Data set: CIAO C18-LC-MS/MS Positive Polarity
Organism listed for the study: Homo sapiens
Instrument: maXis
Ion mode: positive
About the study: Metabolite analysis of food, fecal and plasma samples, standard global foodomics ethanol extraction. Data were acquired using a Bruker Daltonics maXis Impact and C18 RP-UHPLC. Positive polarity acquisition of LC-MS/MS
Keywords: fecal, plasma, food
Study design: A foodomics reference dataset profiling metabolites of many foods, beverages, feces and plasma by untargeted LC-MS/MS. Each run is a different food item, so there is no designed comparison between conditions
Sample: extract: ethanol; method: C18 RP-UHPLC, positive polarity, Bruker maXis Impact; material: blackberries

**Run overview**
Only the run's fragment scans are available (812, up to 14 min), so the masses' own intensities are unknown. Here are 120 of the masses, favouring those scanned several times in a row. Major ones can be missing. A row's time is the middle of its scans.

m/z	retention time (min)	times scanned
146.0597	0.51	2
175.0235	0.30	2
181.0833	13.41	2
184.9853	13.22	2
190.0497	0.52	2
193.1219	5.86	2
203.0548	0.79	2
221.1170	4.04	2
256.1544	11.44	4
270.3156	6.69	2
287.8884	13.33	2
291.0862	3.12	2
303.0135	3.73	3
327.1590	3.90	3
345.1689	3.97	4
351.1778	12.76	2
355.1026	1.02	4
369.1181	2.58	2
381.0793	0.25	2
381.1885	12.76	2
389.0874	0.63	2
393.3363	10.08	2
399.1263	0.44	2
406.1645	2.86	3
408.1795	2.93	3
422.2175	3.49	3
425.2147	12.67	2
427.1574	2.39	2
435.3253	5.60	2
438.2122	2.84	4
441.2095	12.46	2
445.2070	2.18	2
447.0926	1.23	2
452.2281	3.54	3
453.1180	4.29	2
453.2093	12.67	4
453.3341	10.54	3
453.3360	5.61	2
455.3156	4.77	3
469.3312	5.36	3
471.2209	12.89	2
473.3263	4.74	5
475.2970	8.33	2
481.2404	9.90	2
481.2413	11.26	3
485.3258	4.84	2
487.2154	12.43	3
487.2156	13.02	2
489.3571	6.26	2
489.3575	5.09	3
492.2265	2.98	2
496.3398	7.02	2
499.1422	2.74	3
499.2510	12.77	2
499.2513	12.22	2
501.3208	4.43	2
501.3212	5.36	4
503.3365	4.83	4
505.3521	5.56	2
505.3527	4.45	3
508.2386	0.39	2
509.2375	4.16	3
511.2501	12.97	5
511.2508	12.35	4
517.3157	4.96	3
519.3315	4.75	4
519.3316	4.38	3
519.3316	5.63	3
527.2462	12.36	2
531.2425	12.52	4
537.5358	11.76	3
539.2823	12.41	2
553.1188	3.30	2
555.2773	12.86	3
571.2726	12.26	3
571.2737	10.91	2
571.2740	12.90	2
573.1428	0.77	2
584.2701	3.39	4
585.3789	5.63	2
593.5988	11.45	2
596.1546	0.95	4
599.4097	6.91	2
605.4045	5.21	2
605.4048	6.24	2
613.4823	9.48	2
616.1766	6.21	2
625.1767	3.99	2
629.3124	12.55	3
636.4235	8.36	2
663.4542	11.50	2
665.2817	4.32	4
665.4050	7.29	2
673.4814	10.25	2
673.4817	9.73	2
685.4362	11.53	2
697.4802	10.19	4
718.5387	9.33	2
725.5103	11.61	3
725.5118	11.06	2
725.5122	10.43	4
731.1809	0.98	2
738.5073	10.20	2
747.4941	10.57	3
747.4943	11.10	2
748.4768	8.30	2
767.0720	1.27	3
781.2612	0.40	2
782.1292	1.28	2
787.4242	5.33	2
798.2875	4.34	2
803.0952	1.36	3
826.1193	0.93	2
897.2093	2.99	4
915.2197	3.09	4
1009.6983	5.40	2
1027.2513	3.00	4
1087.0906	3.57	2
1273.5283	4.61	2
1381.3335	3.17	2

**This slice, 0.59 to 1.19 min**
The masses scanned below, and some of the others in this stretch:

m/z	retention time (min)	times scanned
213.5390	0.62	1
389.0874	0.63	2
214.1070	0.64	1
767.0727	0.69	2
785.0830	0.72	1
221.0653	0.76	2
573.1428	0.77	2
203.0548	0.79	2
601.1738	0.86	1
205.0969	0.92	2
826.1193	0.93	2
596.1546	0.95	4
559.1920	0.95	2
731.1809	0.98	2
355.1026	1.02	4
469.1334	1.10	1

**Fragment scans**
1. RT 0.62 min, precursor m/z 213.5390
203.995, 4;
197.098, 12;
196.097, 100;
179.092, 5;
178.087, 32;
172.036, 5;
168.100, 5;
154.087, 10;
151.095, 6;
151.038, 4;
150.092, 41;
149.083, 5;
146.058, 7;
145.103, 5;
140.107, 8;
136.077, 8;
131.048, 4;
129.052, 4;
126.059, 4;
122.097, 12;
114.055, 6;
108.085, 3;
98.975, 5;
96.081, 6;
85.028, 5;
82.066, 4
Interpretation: Unassigned.

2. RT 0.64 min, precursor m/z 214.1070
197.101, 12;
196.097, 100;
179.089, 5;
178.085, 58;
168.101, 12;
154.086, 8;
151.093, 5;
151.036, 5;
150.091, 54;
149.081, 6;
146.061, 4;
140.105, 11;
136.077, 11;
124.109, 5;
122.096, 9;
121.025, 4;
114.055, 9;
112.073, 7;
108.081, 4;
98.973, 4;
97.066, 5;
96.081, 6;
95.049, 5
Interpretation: Likely formula C10H15NO4 ([M+H]+, ion C10H16NO4+). Estimated probability 0.80.
Structure candidates for C10H15NO4 [M+H]+, most likely first:
kainic acid, C=C(C)C1CNC(C(=O)O)C1CC(=O)O, p=0.09
O=C(O)CC1(C(=O)O)CN2CCC1CC2, p=0.03
none of these, p=0.88
Peak assignments:
95.049 = C6H7O+ (loss of C4H9NO3)
96.081 = C6H10N+ (loss of C4H6O4)
114.055 = C5H8NO2+ (loss of C5H8O2)
122.096 = C8H12N+ (loss of C2H4O4)
149.081 = C6H13O4+ (loss of C4H3N)
150.091 = C9H12NO+ (loss of CH2O2 + H2O)
154.086 = C8H12NO2+ (loss of C2H4O2)
168.101 = C9H14NO2+ (loss of CH2O2)
178.085 = C10H12NO2+ (loss of 2 H2O)
196.097 = C10H14NO3+ (loss of H2O)

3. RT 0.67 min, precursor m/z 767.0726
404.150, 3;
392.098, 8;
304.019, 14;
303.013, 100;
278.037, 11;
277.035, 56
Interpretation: Best ion formula, uncertain: C34H23O21+. Estimated probability 0.64. Likely class: Tannins.
Structure candidates for C34H24O22 [M+H-H2O]+, most likely first:
Pedunculagin, O=C1OCC2OC(O)C3OC(=O)c4cc(O)c(O)c(O)c4-c4c(cc(O)c(O)c4O)C(=O)OC3C2OC(=O)c2cc(O)c(O)c(O)c2-c2c1cc(O)c(O)c2O, p=0.25
none of these, p=0.75
Peak assignments:
277.035 = C13H9O7+

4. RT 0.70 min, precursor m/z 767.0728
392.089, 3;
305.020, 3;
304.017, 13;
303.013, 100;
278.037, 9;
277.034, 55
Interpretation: Best ion formula, uncertain: C34H23O21+. Estimated probability 0.64. Likely class: Tannins.
Structure candidates for C34H24O22 [M+H-H2O]+, most likely first:
Pedunculagin, O=C1OCC2OC(O)C3OC(=O)c4cc(O)c(O)c(O)c4-c4c(cc(O)c(O)c4O)C(=O)OC3C2OC(=O)c2cc(O)c(O)c(O)c2-c2c1cc(O)c(O)c2O, p=0.25
none of these, p=0.75
Peak assignments:
277.034 = C13H9O7+

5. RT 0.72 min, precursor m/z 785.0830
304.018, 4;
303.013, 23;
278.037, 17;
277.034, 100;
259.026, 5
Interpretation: Likely formula C34H24O22 ([M+H]+, ion C34H25O22+). Estimated probability 0.98. Likely class: Tannins.
Peak assignments:
277.034 = C13H9O7+

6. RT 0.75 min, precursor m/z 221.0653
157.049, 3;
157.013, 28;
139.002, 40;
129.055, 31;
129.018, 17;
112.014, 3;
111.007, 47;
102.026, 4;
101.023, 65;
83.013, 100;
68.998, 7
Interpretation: Likely formula C8H12O7 ([M+H]+, ion C8H13O7+). Estimated probability 1.00.
Structure candidates for C8H12O7 [M+H]+, most likely first:
2-(2-ethoxy-1-hydroxy-2-oxoethyl)butanedioic acid, CCOC(=O)C(O)C(CC(=O)O)C(=O)O, p=0.18
2-(2-ethoxy-2-oxoethyl)-3-hydroxybutanedioic acid, CCOC(=O)CC(C(=O)O)C(O)C(=O)O, p=0.14
2-(2-ethoxy-2-oxoethyl)-2-hydroxybutanedioic acid, CCOC(=O)CC(O)(CC(=O)O)C(=O)O, p=0.04
2-ethoxycarbonyl-2-(1-hydroxyethyl)propanedioic acid, CCOC(=O)C(C(=O)O)(C(=O)O)C(C)O, p=0.04
none of these, p=0.60
Peak assignments:
68.998 = C3HO2+ (loss of C5H12O5)
83.013 = C4H3O2+ (loss of C4H10O5)
101.023 = C4H5O3+ (loss of C4H8O4)
111.007 = C5H3O3+
129.018 = C5H5O4+ (loss of C3H8O3)
129.055 = C6H9O3+ (loss of C2H4O4)
157.013 = C6H5O5+

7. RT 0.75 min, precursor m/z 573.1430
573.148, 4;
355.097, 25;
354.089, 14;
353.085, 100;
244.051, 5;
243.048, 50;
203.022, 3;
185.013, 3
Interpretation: Likely formula C22H30O16 ([M+Na]+, ion C22H30NaO16+). Estimated probability 0.73.
Peak assignments:
243.048 = C8H12NaO7+
573.148 = C22H30NaO16+ precursor

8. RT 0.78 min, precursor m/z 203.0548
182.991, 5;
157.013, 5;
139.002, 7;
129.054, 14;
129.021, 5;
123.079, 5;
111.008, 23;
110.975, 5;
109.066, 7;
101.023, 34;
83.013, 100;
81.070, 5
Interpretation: Appears at about the same time as scan 6, and the two masses fit one molecule, C8H12O7, as [M+H]+ there and [M+H-H2O]+ here. The ion is then C8H11O6+.
Structure candidates for C8H10O6 [M+H]+, most likely first:
Ethyl aconitate, CCOC(=O)C=C(CC(=O)O)C(=O)O, p=0.19
3-ethoxycarbonylpent-2-enedioic acid, CCOC(=O)C(=CC(=O)O)CC(=O)O, p=0.11
2-ethoxycarbonyl-5-oxooxolane-3-carboxylic acid, CCOC(=O)C1OC(=O)CC1C(=O)O, p=0.04
none of these, p=0.66
Peak assignments:
81.070 = C6H9+ (loss of C2H2O6)
83.013 = C4H3O2+ (loss of C4H8O4)
101.023 = C4H5O3+ (loss of C4H6O3)
111.008 = C5H3O3+ (loss of C3H8O3)
129.054 = C6H9O3+ (loss of C2H2O3)
157.013 = C6H5O5+ (loss of C2H6O)

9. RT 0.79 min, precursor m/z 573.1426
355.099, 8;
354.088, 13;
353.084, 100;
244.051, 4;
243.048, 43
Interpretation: Likely formula C22H30O16 ([M+Na]+, ion C22H30NaO16+). Estimated probability 0.73.
Peak assignments:
243.048 = C8H12NaO7+
353.084 = C14H18NaO9+
355.099 = C14H20NaO9+

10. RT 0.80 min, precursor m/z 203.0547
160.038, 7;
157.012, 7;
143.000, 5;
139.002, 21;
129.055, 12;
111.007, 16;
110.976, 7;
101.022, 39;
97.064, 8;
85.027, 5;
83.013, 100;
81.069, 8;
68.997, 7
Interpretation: Elutes with scan 6, and the two masses fit one molecule, C8H12O7, as [M+H]+ there and [M+H-H2O]+ here. So this ion is probably C8H11O6+.
Structure candidates for C8H10O6 [M+H]+, most likely first:
Ethyl aconitate, CCOC(=O)C=C(CC(=O)O)C(=O)O, p=0.19
3-ethoxycarbonylpent-2-enedioic acid, CCOC(=O)C(=CC(=O)O)CC(=O)O, p=0.11
2-ethoxycarbonyl-5-oxooxolane-3-carboxylic acid, CCOC(=O)C1OC(=O)CC1C(=O)O, p=0.04
none of these, p=0.66
Peak assignments:
68.997 = C3HO2+ (loss of C5H10O4)
81.069 = C6H9+ (loss of C2H2O6)
83.013 = C4H3O2+ (loss of C4H8O4)
85.027 = C4H5O2+ (loss of C4H6O4)
97.064 = C6H9O+ (loss of C2H2O5)
101.022 = C4H5O3+ (loss of C4H6O3)
111.007 = C5H3O3+ (loss of C3H8O3)
129.055 = C6H9O3+ (loss of C2H2O3)
157.012 = C6H5O5+ (loss of C2H6O)

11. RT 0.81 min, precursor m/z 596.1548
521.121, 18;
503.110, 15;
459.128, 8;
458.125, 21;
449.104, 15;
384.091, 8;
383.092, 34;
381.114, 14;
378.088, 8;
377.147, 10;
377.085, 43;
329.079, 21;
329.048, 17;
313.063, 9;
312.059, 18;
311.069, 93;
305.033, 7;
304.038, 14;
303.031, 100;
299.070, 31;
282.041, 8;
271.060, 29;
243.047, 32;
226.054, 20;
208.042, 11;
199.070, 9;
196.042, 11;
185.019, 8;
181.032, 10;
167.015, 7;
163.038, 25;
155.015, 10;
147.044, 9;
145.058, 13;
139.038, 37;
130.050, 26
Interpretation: Likely formula C25H29N3O12S ([M+H]+, ion C25H30N3O12S+). Estimated probability 0.94. Likely class: Carboxylic acids and derivatives.
Structure candidates for C25H29N3O12S [M+H]+, most likely first:
NC(CCC(=O)NC(CSc1c(C2Oc3cc(O)cc(O)c3CC2O)ccc(O)c1O)C(=O)NCC(=O)O)C(=O)O (in silico), p=0.09
NC(CCC(=O)NC(CSc1cc(C2Oc3cc(O)cc(O)c3CC2O)cc(O)c1O)C(=O)NCC(=O)O)C(=O)O (in silico), p=0.06
none of these, p=0.85
Peak assignments:
130.050 = C5H8NO3+
139.038 = C7H7O3+
147.044 = C9H7O2+
155.015 = C7H7O2S+
163.038 = C7H5N3O2+•
167.015 = C8H7O2S+
181.032 = C9H9O2S+
185.019 = C6H5N2O5+
196.042 = C9H10NO2S+
199.070 = C8H11N2O4+
208.042 = C10H10NO2S+
243.047 = C14H11O2S+
271.060 = C15H11O5+
282.041 = C3H12N3O12+
303.031 = C15H11O5S+
312.059 = C19H10N3S+
329.048 = C17H13O5S+
329.079 = C13H17N2O6S+
458.125 = C23H24NO7S+ (loss of C2H6N2O5)
503.110 = C23H23N2O9S+ (loss of C2H7NO3)
521.121 = C23H25N2O10S+ (loss of C2H5NO2)

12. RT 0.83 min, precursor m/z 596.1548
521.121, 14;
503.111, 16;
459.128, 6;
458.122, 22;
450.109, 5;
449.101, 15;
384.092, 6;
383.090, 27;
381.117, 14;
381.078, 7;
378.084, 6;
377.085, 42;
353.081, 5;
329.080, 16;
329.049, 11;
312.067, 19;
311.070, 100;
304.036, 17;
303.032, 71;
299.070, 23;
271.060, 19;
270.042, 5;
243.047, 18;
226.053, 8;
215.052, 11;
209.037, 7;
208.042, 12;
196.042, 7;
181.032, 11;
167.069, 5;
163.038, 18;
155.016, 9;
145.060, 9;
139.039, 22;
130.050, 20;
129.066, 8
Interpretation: Likely formula C25H29N3O12S ([M+H]+, ion C25H30N3O12S+). Estimated probability 0.94. Likely class: Carboxylic acids and derivatives.
Structure candidates for C25H29N3O12S [M+H]+, most likely first:
NC(CCC(=O)NC(CSc1c(C2Oc3cc(O)cc(O)c3CC2O)ccc(O)c1O)C(=O)NCC(=O)O)C(=O)O (in silico), p=0.09
NC(CCC(=O)NC(CSc1cc(C2Oc3cc(O)cc(O)c3CC2O)cc(O)c1O)C(=O)NCC(=O)O)C(=O)O (in silico), p=0.06
none of these, p=0.85
Peak assignments:
129.066 = C5H9N2O2+
130.050 = C5H8NO3+
139.039 = C7H7O3+
145.060 = C5H9N2O3+
155.016 = C7H7O2S+
163.038 = C9H7O3+
167.069 = C9H11O3+
196.042 = C9H10NO2S+
208.042 = C10H10NO2S+
209.037 = C9H9N2O2S+
215.052 = C13H11OS+
226.053 = C10H12NO3S+
243.047 = C14H11O2S+
270.042 = C11H12NO5S+
271.060 = C15H11O5+
303.032 = C15H11O5S+
329.049 = C13H13O10+
329.080 = C13H17N2O6S+
378.084 = C14H20NO9S+
449.101 = C20H21N2O8S+ (loss of C5H9NO4)
450.109 = C23H20N3O5S+
458.122 = C18H24N3O9S+ (loss of C7H6O3)
503.111 = C23H23N2O9S+ (loss of C2H7NO3)
521.121 = C23H25N2O10S+ (loss of C2H5NO2)

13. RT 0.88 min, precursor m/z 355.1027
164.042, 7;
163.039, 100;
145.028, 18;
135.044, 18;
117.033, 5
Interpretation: [M+H]+ of Chlorogenic Acid (C16H18O9); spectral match. O=C(C=Cc1ccc(O)c(O)c1)OC1CC(O)(C(=O)O)CC(O)C1O Ambiguous: Cryptochlorogenic acid (O=C(C=Cc1ccc(O)c(O)c1)OC1C(O)CC(O)(C(=O)O)CC1O) fits too. Belongs to Organic oxygen compounds / Organooxygen compounds.
Peak assignments:
117.033 = C8H5O+
135.044 = C8H7O2+
145.028 = C9H5O2+
163.039 = C9H7O3+ (loss of C7H12O6)

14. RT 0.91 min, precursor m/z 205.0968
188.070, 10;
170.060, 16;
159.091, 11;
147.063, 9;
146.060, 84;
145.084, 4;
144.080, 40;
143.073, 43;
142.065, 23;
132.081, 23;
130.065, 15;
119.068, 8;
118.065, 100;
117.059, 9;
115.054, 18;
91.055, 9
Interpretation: C11H12N2O2, seen as [M+H]+. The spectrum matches Tryptophan, NC(Cc1c[nH]c2ccccc12)C(=O)O (MSI level 2). Belongs to Organoheterocyclic compounds / Indoles and derivatives.
Peak assignments:
91.055 = C7H7+ (loss of C4H6N2O2)
115.054 = C9H7+ (loss of C2H6N2O2)
118.065 = C8H8N+ (*c1c[nH]c2ccccc12)
130.065 = C9H8N+ indolylmethyl (quinolinium)
132.081 = C9H10N+ (*Cc1c[nH]c2ccccc12)
142.065 = C10H8N+ (loss of CH5NO2)
143.073 = C10H9N+•
144.080 = C10H10N+ (loss of CH3NO2)
146.060 = C9H8NO+ (loss of C2H5NO)
159.091 = C10H11N2+ tryptophan immonium
170.060 = C11H8NO+ (loss of H2O + NH3)
188.070 = C11H10NO2+ (loss of NH3)

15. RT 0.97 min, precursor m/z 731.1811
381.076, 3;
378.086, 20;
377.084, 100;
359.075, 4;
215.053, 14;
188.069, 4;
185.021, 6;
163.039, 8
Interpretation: Appears at about the same time as scan 13, and the two masses fit one molecule, C16H18O9, as [M+H]+ there and [2M+Na]+ here. The ion is then C32H36NaO18+.
Peak assignments:
163.039 = C9H7O3+
185.021 = C9H6NaO3+
215.053 = C7H12NaO6+
359.075 = C18H15O8+
377.084 = C16H18NaO9+

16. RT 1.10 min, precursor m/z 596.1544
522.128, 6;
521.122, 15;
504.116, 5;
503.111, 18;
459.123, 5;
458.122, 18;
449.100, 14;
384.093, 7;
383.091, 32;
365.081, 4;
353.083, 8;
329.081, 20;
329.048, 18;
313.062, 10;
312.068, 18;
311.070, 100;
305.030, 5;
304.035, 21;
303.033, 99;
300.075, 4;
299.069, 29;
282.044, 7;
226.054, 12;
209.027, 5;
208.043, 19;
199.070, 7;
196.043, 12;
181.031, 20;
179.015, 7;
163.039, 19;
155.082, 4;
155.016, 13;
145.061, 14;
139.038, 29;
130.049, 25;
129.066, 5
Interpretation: Likely formula C25H29N3O12S ([M+H]+, ion C25H30N3O12S+). Estimated probability 0.97. Likely class: Carboxylic acids and derivatives.
Structure candidates for C25H29N3O12S [M+H]+, most likely first:
NC(CCC(=O)NC(CSc1c(C2Oc3cc(O)cc(O)c3CC2O)ccc(O)c1O)C(=O)NCC(=O)O)C(=O)O (in silico), p=0.09
NC(CCC(=O)NC(CSc1cc(C2Oc3cc(O)cc(O)c3CC2O)cc(O)c1O)C(=O)NCC(=O)O)C(=O)O (in silico), p=0.06
none of these, p=0.85
Peak assignments:
129.066 = C5H9N2O2+
130.049 = C5H8NO3+
139.038 = C7H7O3+
145.061 = C5H9N2O3+
155.016 = C7H7O2S+
155.082 = C7H11N2O2+
163.039 = C9H7O3+
179.015 = C9H7O2S+
181.031 = C9H9O2S+
196.043 = C9H10NO2S+
208.043 = C10H10NO2S+
209.027 = C10H9O3S+
226.054 = C6H12NO8+
282.044 = C8H12NO10+
312.068 = C17H14NO3S+
329.081 = C9H17N2O11+
449.100 = C20H21N2O8S+ (loss of C5H9NO4)
458.122 = C18H24N3O9S+ (loss of C7H6O3)
503.111 = C23H23N2O9S+ (loss of C2H7NO3)
521.122 = C23H25N2O10S+ (loss of C2H5NO2)

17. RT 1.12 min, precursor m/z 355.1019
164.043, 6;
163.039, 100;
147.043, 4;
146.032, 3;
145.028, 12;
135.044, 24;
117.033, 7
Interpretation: Putatively Chlorogenic Acid (C16H18O9, [M+H]+): O=C(C=Cc1ccc(O)c(O)c1)OC1CC(O)(C(=O)O)CC(O)C1O The isomer Cryptochlorogenic acid (O=C(C=Cc1ccc(O)c(O)c1)OC1C(O)CC(O)(C(=O)O)CC1O) fits about as well. Belongs to Organic oxygen compounds > Organooxygen compounds.
Peak assignments:
117.033 = C8H5O+
135.044 = C8H7O2+
145.028 = C9H5O2+
163.039 = C9H7O3+ (loss of C7H12O6)

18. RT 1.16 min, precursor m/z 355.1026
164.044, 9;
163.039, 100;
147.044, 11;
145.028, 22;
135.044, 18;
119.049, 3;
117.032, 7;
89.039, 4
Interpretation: C16H18O9, seen as [M+H]+. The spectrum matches Chlorogenic Acid, O=C(C=Cc1ccc(O)c(O)c1)OC1CC(O)(C(=O)O)CC(O)C1O (MSI level 2). Ambiguous: Cryptochlorogenic acid (O=C(C=Cc1ccc(O)c(O)c1)OC1C(O)CC(O)(C(=O)O)CC1O) fits too. Compound class: Organooxygen compounds.
Peak assignments:
89.039 = C7H5+
135.044 = C8H7O2+
145.028 = C9H5O2+
163.039 = C9H7O3+ (loss of C7H12O6)

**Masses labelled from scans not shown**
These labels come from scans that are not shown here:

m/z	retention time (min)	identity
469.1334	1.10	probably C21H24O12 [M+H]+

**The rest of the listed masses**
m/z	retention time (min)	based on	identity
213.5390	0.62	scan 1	unknown
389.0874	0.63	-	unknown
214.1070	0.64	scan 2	probably C10H15NO4 [M+H]+
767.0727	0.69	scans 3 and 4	tentatively C34H23O21+
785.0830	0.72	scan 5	probably C34H24O22 [M+H]+
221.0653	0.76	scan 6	probably C8H12O7 [M+H]+
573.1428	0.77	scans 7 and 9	probably C22H30O16 [M+Na]+
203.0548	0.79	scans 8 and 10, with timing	probably [M+H-H2O]+ of the molecule that gives 221.0653 (C8H12O7)
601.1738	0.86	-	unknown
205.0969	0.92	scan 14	putatively Tryptophan, C11H12N2O2 [M+H]+
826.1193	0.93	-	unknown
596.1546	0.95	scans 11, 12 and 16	probably C25H29N3O12S [M+H]+
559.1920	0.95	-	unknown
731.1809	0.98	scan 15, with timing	probably [2M+Na]+ of the molecule that gives 355.1026 (putatively Chlorogenic Acid or an isomer)
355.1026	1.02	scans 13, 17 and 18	putatively Chlorogenic Acid or an isomer, C16H18O9 [M+H]+

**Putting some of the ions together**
- At 0.76 min, 2 masses probably come from one molecule, C8H12O7: 221.0653 [M+H]+ and 203.0548 [M+H-H2O]+.
- At 1.02 min, 2 masses probably come from one molecule, putatively Chlorogenic Acid or an isomer (C16H18O9): 355.1026 [M+H]+ and 731.1809 [2M+Na]+.